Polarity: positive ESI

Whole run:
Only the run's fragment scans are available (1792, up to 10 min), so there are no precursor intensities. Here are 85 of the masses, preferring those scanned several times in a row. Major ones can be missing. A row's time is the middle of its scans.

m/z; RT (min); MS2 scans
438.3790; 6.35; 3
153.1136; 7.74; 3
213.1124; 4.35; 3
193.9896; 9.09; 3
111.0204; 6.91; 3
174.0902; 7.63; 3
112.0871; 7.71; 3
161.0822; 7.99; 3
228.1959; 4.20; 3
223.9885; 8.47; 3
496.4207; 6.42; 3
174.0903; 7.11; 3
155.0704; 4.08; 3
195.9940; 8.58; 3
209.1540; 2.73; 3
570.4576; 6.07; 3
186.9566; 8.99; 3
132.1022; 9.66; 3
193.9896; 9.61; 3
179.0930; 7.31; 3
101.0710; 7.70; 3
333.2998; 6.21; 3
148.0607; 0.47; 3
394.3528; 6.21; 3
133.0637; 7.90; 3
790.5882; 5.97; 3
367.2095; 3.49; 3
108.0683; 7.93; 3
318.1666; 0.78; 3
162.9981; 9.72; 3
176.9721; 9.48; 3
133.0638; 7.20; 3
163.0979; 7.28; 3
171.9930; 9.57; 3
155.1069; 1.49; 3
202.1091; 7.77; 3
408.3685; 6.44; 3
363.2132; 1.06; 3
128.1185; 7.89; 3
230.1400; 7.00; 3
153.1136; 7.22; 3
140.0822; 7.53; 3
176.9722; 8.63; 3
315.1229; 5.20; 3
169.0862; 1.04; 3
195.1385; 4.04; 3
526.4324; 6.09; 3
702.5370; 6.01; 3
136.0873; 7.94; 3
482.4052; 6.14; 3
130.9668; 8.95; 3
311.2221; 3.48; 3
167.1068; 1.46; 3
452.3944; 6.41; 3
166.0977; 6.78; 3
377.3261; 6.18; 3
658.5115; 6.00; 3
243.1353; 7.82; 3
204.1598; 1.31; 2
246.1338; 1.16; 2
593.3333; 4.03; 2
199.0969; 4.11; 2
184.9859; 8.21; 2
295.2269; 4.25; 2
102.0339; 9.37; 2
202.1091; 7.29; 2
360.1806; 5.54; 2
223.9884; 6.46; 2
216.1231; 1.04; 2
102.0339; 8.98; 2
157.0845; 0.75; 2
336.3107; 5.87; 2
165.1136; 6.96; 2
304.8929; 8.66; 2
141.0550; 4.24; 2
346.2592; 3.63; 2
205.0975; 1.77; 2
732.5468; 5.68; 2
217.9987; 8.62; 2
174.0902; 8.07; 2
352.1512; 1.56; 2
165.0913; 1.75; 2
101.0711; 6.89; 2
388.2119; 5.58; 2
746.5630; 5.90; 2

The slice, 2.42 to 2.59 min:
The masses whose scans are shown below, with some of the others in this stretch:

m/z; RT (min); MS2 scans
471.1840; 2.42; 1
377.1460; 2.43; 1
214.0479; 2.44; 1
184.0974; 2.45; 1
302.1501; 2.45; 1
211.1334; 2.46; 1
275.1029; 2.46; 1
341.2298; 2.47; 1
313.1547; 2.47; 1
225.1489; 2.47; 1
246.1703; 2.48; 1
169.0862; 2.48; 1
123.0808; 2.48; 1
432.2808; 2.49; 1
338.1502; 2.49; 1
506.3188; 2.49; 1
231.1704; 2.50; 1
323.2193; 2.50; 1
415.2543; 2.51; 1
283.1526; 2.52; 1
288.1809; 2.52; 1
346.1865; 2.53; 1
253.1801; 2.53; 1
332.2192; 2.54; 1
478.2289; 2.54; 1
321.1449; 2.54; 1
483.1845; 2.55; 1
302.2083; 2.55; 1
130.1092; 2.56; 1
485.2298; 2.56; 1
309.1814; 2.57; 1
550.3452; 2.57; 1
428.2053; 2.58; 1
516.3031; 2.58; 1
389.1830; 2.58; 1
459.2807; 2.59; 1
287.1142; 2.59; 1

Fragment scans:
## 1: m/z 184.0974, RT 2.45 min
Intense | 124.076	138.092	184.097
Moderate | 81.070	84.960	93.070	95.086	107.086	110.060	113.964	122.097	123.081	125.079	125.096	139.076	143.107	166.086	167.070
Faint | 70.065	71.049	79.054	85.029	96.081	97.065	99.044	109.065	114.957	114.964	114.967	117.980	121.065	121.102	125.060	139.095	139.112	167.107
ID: C9H14NO3+; most likely C9H13NO3 as [M+H]+. No structure assigned.
Fragment ions:
- 81.070 C6H9+ (loss of C3H5NO3)
- 93.070 C7H9+ (loss of C2H5NO3)
- 95.086 C7H11+ (loss of C2H3NO3)
- 96.081 C6H10N+ (loss of C3H4O3)
- 107.086 C8H11+ (loss of CH3NO3)
- 110.060 C6H8NO+ (loss of C3H6O2)
- 122.097 C8H12N+ (loss of CH2O3)
- 123.081 C8H11O+ (loss of CH3NO2)
- 124.076 C7H10NO+ (loss of C2H4O2)
- 125.060 C7H9O2+ (loss of C2H5NO)
- 125.096 C8H13O+ (loss of CHNO2)
- 138.092 C8H12NO+ (loss of CH2O2)
- 139.076 C8H11O2+ (loss of CH3NO)
- 166.086 C9H12NO2+ (loss of H2O)
- 167.070 C9H11O3+ (loss of NH3)
- 184.097 C9H14NO3+ (precursor)
Structure candidates for C9H13NO3 [M+H]+, most likely first:
- CC1(C)OC(=O)C2C(=O)NCCC21: 7%
- O=C(O)CC12CCCN1C(=O)CC2 (in silico): 4%
- none of these: 89%

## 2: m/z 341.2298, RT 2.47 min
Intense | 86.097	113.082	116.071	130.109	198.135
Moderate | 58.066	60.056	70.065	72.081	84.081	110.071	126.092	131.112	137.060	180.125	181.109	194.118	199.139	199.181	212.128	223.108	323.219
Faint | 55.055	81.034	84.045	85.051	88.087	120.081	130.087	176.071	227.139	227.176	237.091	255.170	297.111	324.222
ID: Tentative composition C15H29N6O3+.
Fragment ions:
- 55.055 C4H7+
- 58.066 C3H8N+
- 70.065 C4H8N+
- 72.081 C4H10N+
- 84.045 C4H6NO+
- 84.081 C5H10N+
- 86.097 C5H12N+
- 88.087 C3H10N3+
- 110.071 C5H8N3+
- 113.082 C4H9N4+
- 116.071 C5H10NO2+
- 126.092 C7H12NO+
- 137.060 C8H9O2+
- 176.071 C10H10NO2+
- 180.125 C8H14N5+ (loss of C7H15NO3)
- 181.109 C8H13N4O+ (loss of C7H16N2O2)
- 194.118 C11H16NO2+ (loss of C4H13N5O)
- 198.135 C8H16N5O+ (loss of C7H13NO2)
- 199.181 C11H23N2O+ (loss of C4H6N4O2)
- 212.128 C11H18NO3+ (loss of C4H11N5)
- 223.108 C11H15N2O3+ (loss of C4H14N4)
- 227.139 C11H19N2O3+ (loss of C4H10N4)
- 227.176 C12H23N2O2+ (loss of C3H6N4O)
- 255.170 C13H23N2O3+ (loss of C2H6N4)
- 323.219 C15H27N6O2+ (loss of H2O)

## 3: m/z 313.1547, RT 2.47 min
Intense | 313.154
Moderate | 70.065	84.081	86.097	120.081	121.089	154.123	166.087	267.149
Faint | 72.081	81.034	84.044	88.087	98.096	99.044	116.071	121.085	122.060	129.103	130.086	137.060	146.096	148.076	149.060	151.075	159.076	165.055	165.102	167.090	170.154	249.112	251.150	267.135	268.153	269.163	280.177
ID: C18H21N2O3+; most likely C18H20N2O3 as [M+H]+. No structure assigned. Class: Carboxylic acids and derivatives. A better scan would help confirm this.
Fragment ions:
- 70.065 C4H8N+
- 72.081 C4H10N+
- 81.034 C5H5O+
- 84.044 C4H6NO+
- 84.081 C5H10N+
- 86.097 C5H12N+
- 98.096 C6H12N+
- 99.044 C5H7O2+
- 116.071 C5H10NO2+ (loss of C13H11NO)
- 120.081 C8H10N+ (loss of C10H11NO3)
- 121.089 C8H11N+•
- 122.060 C7H8NO+ (loss of C11H13NO2)
- 129.103 C6H13N2O+ (loss of C12H8O2)
- 130.086 C6H12NO2+ (loss of C12H9NO)
- 137.060 C8H9O2+ (loss of C10H12N2O)
- 146.096 C10H12N+ (loss of C8H9NO3)
- 148.076 C9H10NO+ (loss of C9H11NO2)
- 149.060 C9H9O2+ (loss of C9H12N2O)
- 151.075 C9H11O2+ (loss of C9H10N2O)
- 154.123 C9H16NO+ (loss of C9H5NO2)
- 159.076 C6H11N2O3+ (loss of C12H10)
- 165.055 C9H9O3+ (loss of C9H12N2)
- 165.102 C9H13N2O+ (loss of C9H8O2)
- 166.087 C9H12NO2+ (loss of C9H9NO)
- 267.149 C17H19N2O+ (loss of CH2O2)
- 313.154 C18H21N2O3+ (precursor)
Structure candidates for C18H20N2O3 [M+H]+, most likely first:
- Phe-Phe, NC(Cc1ccccc1)C(=O)NC(Cc1ccccc1)C(=O)O: 38%
- none of these: 62%

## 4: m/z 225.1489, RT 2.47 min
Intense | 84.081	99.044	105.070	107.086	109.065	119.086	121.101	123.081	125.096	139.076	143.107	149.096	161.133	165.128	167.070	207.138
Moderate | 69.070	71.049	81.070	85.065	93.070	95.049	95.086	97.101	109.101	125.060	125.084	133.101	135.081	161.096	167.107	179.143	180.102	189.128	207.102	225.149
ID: Losses from the precursor: H2O to 207.138, CH2O2 to 179.143, C2H4O2 to 165.128, CH2O2 + H2O to 161.133. Low-mass fragments fit 167.107 C10H15O2+, 165.128 C11H17O+, 161.133 C12H17+, 149.096 C10H13O+, 143.107 C8H15O2+, 139.076 C8H11O2+, 135.081 C9H11O+, 133.101 C10H13+, 125.096 C8H13O+, 125.060 C7H9O2+, 123.081 C8H11O+, 121.101 C9H13+, 119.086 C9H11+, 109.101 C8H13+, 109.065 C7H9O+, 107.086 C8H11+, 105.070 C8H9+, 99.044 C5H7O2+, 97.101 C7H13+, 95.086 C7H11+, 95.049 C6H7O+, 93.070 C7H9+, 85.065 C5H9O+, 81.070 C6H9+, 71.049 C4H7O+, 69.070 C5H9+.

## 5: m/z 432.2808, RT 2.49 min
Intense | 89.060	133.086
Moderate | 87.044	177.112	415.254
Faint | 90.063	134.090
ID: Likely Nonaethylene glycol, OCCOCCOCCOCCOCCOCCOCCOCCOCCO (C18H38O10, [M+NH4]+). Class: Organooxygen compounds.
Fragment ions:
- 87.044 C4H7O2+
- 89.060 C4H9O2+ from *CCOCCO
- 133.086 C6H13O3+ from *CCOCCOCCO
- 177.112 C8H17O4+ from *CCOCCOCCOCCO
- 415.254 C18H39O10+ (loss of NH3)
Structure candidates for C18H38O10 [M+NH4]+, most likely first:
- Nonaethylene glycol, OCCOCCOCCOCCOCCOCCOCCOCCOCCO: 88%
- none of these: 12%

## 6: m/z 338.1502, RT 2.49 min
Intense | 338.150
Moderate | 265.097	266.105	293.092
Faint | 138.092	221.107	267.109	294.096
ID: Likely Zolpidem carboxylic acid, Cc1ccc2nc(-c3ccc(C(=O)O)cc3)c(CC(=O)N(C)C)n2c1 (C19H19N3O3, [M+H]+). Class: Azoles.
Fragment ions:
- 221.107 C15H13N2+ (loss of C4H7NO3)
- 265.097 C16H13N2O2+ from *Cc1c(-c2ccc(C(=O)O)cc2)nc2ccc(C)cn12
- 266.105 C16H14N2O2+•
- 293.092 C17H13N2O3+ (loss of C2H7N)
- 338.150 C19H20N3O3+ (precursor)
Structure candidates for C19H19N3O3 [M+H]+, most likely first:
- Zolpidem carboxylic acid, Cc1ccc2nc(-c3ccc(C(=O)O)cc3)c(CC(=O)N(C)C)n2c1: 86%
- Cc1ccc(-c2nc3ccc(C(=O)O)cn3c2CC(=O)N(C)C)cc1: 9%
- none of these: 5%

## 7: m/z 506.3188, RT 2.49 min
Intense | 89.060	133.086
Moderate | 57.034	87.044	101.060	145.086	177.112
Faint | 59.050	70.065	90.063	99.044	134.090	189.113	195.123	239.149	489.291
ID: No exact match. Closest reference: undecaethylene glycol, OCCOCCOCCOCCOCCOCCOCCOCCOCCOCCOCCO ([M+NH4]+ 520.3328), shifted by -14.0157 (-CH2). (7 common, 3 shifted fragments) Ion C21H48NO12+, neutral C21H44O12. Suggests one CH2 fewer (demethylated form or lower homolog). Treat the relationship as a lead only.
Fragment ions:
- 59.050 C3H7O+
- 87.044 C4H7O2+
- 89.060 C4H9O2+
- 133.086 C6H13O3+
- 177.112 C8H17O4+
- 489.291 C21H45O12+ (loss of NH3)

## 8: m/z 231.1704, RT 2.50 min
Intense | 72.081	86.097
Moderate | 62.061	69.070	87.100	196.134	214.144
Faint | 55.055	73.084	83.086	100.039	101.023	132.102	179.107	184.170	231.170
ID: C11H23N2O3+; most likely C11H22N2O3 as [M+H]+. No structure assigned. Class: Carboxylic acids and derivatives.
Fragment ions:
- 62.061 C2H8NO+ (loss of C9H15NO2)
- 69.070 C5H9+ (loss of C6H14N2O3)
- 72.081 C4H10N+ (loss of C7H13NO3)
- 86.097 C5H12N+ (loss of C6H11NO3)
- 132.102 C6H14NO2+ (loss of C5H9NO)
- 196.134 C11H18NO2+ (loss of H2O + NH3)
- 214.144 C11H20NO3+ (loss of NH3)
- 231.170 C11H23N2O3+ (precursor)
Structure candidates for C11H22N2O3 [M+H]+, most likely first:
- Valylleucine, CC(C)CC(NC(=O)C(N)C(C)C)C(=O)O: 17%
- ValylIsoleucine, CCC(C)C(NC(=O)C(N)C(C)C)C(=O)O: 11%
- none of these: 72%

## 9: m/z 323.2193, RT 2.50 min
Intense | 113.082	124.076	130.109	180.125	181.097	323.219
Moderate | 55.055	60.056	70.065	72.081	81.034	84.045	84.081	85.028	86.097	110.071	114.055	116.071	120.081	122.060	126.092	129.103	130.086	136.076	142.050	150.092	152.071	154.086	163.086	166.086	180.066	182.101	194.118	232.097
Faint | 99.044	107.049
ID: Formula candidates: C15H27N6O2+, score 0.80. The first would be C15H26N6O2 as [M+H]+. If C15H27N6O2+: fragments: 194.118 C11H16NO2+, 181.097 C9H13N2O2+, 180.125 C8H14N5+, 166.086 C9H12NO2+, 163.086 C9H11N2O+, 154.086 C8H12NO2+, 152.071 C8H10NO2+, 150.092 C9H12NO+, 136.076 C8H10NO+, 130.086 C6H12NO2+, 129.103 C6H13N2O+, 126.092 C7H12NO+, 124.076 C7H10NO+, 122.060 C7H8NO+, 120.081 C8H10N+, 116.071 C5H10NO2+, 114.055 C5H8NO2+, 113.082 C4H9N4+, 110.071 C5H8N3+, 107.049 C7H7O+, 99.044 C5H7O2+, 86.097 C5H12N+, 85.028 C4H5O2+, 84.081 C5H10N+, 84.045 C4H6NO+, 81.034 C5H5O+, 72.081 C4H10N+, 70.065 C4H8N+, 55.055 C4H7+.

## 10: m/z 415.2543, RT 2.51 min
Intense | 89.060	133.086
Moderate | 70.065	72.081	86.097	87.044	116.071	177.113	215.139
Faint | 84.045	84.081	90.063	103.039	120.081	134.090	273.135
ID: Comes out with scan 5, and together they fit one molecule, C18H38O10, as [M+NH4]+ there and [M+H]+ here. From this scan alone: Low-mass fragments fit 133.086 C6H13O3+, 116.071 C5H10NO2+, 89.060 C4H9O2+, 87.044 C4H7O2+, 86.097 C5H12N+, 72.081 C4H10N+, 70.065 C4H8N+. Often a marker: 133.086 (polyethylene glycol unit), 89.060 (polyethylene glycol unit), 86.097 (leucine or isoleucine immonium); isomers are possible.

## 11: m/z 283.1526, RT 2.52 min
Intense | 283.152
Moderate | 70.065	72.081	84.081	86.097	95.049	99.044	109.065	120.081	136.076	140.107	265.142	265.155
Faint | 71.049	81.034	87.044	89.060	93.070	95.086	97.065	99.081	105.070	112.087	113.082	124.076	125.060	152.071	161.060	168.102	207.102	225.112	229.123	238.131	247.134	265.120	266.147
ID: Losses from the precursor: H2O to 265.142, CH3NO to 238.131. Low-mass fragments fit 140.107 C8H14NO+, 136.076 C8H10NO+, 125.060 C7H9O2+, 124.076 C7H10NO+, 120.081 C8H10N+, 113.082 C4H9N4+, 112.087 C5H10N3+, 109.065 C7H9O+, 105.070 C8H9+, 99.081 C6H11O+, 99.044 C5H7O2+, 97.065 C6H9O+, 95.086 C7H11+, 95.049 C6H7O+, 93.070 C7H9+, 89.060 C4H9O2+, 87.044 C4H7O2+, 86.097 C5H12N+, 84.081 C5H10N+, 81.034 C5H5O+, 72.081 C4H10N+, 71.049 C4H7O+, 70.065 C4H8N+. Often a marker: 136.076 (tyrosine immonium), 120.081 (phenylalanine immonium), 89.060 (polyethylene glycol unit); isomers are possible.

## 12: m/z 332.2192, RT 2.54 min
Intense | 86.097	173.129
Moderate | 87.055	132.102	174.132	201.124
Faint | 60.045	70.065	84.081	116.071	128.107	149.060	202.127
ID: C15H30N3O5+; most likely C15H29N3O5 as [M+H]+. No structure assigned. Class: Carboxylic acids and derivatives.
Fragment ions:
- 60.045 C2H6NO+
- 86.097 C5H12N+
- 87.055 C3H7N2O+
- 128.107 C7H14NO+
- 132.102 C6H14NO2+
- 173.129 C8H17N2O2+ (loss of C7H13NO3)
- 201.124 C9H17N2O3+ (loss of C6H13NO2)
Structure candidates for C15H29N3O5 [M+H]+, most likely first:
- Ser-Ile-Ile, CCC(C)C(NC(=O)C(NC(=O)C(N)CO)C(C)CC)C(=O)O: 16%
- Ser-Ile-Leu, CCC(C)C(NC(=O)C(N)CO)C(=O)NC(CC(C)C)C(=O)O: 10%
- Ser-Leu-Leu, CC(C)CC(NC(=O)C(CC(C)C)NC(=O)C(N)CO)C(=O)O: 4%
- Ser-Leu-Ile, CCC(C)C(NC(=O)C(CC(C)C)NC(=O)C(N)CO)C(=O)O: 4%
- none of these: 66%

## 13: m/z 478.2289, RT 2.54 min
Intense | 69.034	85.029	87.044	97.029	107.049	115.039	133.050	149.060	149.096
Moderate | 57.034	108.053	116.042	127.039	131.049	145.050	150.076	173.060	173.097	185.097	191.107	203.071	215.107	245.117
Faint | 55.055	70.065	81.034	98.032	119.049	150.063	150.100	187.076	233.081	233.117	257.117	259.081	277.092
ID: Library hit: CC(CCc1ccc(O)cc1)OC1OC(COC2OCC(O)(CO)C2O)C(O)C(O)C1O; C21H32O11; [M+NH4]+. A positional isomer or stereoisomer could give the same spectrum. Class: Lipids and lipid-like molecules / Fatty Acyls.
Fragment ions:
- 55.055 C4H7+
- 57.034 C3H5O+
- 69.034 C4H5O+
- 81.034 C5H5O+
- 85.029 C4H5O2+
- 87.044 C4H7O2+
- 97.029 C5H5O2+
- 107.049 C7H7O+
- 115.039 C5H7O3+
- 119.049 C8H7O+
- 127.039 C6H7O3+
- 131.049 C9H7O+
- 133.050 C5H9O4+
- 145.050 C6H9O4+
- 149.060 C9H9O2+
- 149.096 C10H13O+
- 150.076 C5H12NO4+
- 173.060 C11H9O2+
- 173.097 C12H13O+
- 185.097 C13H13O+
- 187.076 C12H11O2+
- 191.107 C12H15O2+
- 203.071 C12H11O3+
- 215.107 C14H15O2+
- 233.081 C13H13O4+
- 233.117 C14H17O3+
- 245.117 C15H17O3+

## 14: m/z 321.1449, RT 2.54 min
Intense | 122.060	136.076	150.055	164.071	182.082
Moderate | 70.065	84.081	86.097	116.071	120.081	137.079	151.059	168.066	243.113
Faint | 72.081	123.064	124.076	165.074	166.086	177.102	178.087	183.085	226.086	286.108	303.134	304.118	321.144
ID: Tentative composition C16H21N2O5+. This spectrum alone may not be enough to confirm it.
Fragment ions:
- 70.065 C4H8N+
- 84.081 C5H10N+
- 86.097 C5H12N+
- 116.071 C5H10NO2+
- 120.081 C8H10N+
- 122.060 C7H8NO+ (loss of C9H13NO4)
- 136.076 C8H10NO+ (loss of C8H11NO4)
- 150.055 C8H8NO2+ (loss of C8H13NO3)
- 164.071 C9H10NO2+ (loss of C7H11NO3)
- 168.066 C8H10NO3+ (loss of C8H11NO2)
- 182.082 C9H12NO3+ (loss of C7H9NO2)
- 243.113 C14H15N2O2+ (loss of C2H6O3)
- 321.144 C16H21N2O5+ (precursor)

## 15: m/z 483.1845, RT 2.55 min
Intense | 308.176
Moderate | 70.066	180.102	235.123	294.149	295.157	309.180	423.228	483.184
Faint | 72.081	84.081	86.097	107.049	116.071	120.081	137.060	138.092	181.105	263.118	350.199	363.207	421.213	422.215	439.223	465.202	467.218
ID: Elutes with scan 13, and together they fit one molecule, C21H32O11, as [M+NH4]+ there and [M+Na]+ here. Likely CC(CCc1ccc(O)cc1)OC1OC(COC2OCC(O)(CO)C2O)C(O)C(O)C1O or a close isomer (C21H32O11, [M+Na]+). This ion alone may not settle the call.

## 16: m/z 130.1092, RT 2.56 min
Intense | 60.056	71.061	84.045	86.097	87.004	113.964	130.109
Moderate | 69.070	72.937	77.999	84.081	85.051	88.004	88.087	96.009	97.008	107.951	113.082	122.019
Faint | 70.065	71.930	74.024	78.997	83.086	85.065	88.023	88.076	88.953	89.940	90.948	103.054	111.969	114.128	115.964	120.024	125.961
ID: C4H12N5+; most likely C4H11N5 as [M+H]+. No structure assigned.

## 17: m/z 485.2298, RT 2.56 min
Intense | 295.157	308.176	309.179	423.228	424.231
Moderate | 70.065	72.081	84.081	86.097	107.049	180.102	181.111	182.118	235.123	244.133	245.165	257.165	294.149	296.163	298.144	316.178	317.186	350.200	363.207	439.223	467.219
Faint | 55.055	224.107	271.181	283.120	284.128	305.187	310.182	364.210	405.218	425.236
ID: Low-mass fragments fit 107.049 C7H7O+, 86.097 C5H12N+, 84.081 C5H10N+, 72.081 C4H10N+, 70.065 C4H8N+.

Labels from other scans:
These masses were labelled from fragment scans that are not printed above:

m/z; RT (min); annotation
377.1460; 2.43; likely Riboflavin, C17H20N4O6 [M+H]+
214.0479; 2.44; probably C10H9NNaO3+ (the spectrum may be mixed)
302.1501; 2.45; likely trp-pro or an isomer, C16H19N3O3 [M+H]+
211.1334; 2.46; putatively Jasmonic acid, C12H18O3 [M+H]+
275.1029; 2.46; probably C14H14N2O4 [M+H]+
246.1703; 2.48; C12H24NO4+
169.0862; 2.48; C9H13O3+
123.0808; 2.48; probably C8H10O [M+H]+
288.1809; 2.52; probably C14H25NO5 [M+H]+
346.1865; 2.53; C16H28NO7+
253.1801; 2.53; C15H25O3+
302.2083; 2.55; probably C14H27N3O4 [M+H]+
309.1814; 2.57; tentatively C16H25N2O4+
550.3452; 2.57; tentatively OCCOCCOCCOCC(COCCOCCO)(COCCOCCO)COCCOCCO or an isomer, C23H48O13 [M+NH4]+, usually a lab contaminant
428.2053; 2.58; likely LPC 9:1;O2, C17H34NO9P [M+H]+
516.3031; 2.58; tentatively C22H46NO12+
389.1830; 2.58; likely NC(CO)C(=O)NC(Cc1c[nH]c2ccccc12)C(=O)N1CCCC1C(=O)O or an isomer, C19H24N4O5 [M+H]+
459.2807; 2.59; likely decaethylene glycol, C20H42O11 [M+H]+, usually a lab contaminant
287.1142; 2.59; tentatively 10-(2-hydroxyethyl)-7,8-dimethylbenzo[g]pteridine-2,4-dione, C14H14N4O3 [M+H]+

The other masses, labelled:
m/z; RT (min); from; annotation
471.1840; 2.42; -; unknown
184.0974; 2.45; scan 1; probably C9H13NO3 [M+H]+
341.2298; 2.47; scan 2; tentatively C15H29N6O3+
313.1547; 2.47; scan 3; probably C18H20N2O3 [M+H]+
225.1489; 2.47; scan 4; unknown
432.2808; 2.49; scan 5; likely Nonaethylene glycol, C18H38O10 [M+NH4]+, usually a lab contaminant
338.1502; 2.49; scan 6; likely Zolpidem carboxylic acid, C19H19N3O3 [M+H]+
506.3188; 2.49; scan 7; probably C21H44O12 [M+NH4]+, in a PEG-type series, so probably a contaminant
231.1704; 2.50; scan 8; probably C11H22N2O3 [M+H]+
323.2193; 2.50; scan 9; unknown
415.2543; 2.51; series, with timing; probably [M+H]+ of the molecule that gives 432.2808 (likely Nonaethylene glycol), usually a lab contaminant
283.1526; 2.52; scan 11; unknown
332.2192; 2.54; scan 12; probably C15H29N3O5 [M+H]+
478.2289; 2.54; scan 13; putatively CC(CCc1ccc(O)cc1)OC1OC(COC2OCC(O)(CO)C2O)C(O)C(O)C1O or an isomer, C21H32O11 [M+NH4]+
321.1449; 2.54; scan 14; tentatively C16H21N2O5+
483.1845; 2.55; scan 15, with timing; probably [M+Na]+ of the molecule that gives 478.2289 (C21H32O11)
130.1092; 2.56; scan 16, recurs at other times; probably C4H11N5 [M+H]+ (perhaps background, or a peak's tail)
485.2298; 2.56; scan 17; unknown

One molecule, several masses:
- At 2.49 min, 2 masses probably come from one molecule, likely Nonaethylene glycol (C18H38O10), usually a lab contaminant: 432.2808 [M+NH4]+ and 415.2543 [M+H]+.
- At 2.54 min, 2 masses probably come from one molecule, putatively CC(CCc1ccc(O)cc1)OC1OC(COC2OCC(O)(CO)C2O)C(O)C(O)C1O or an isomer (C21H32O11): 478.2289 [M+NH4]+ and 483.1845 [M+Na]+.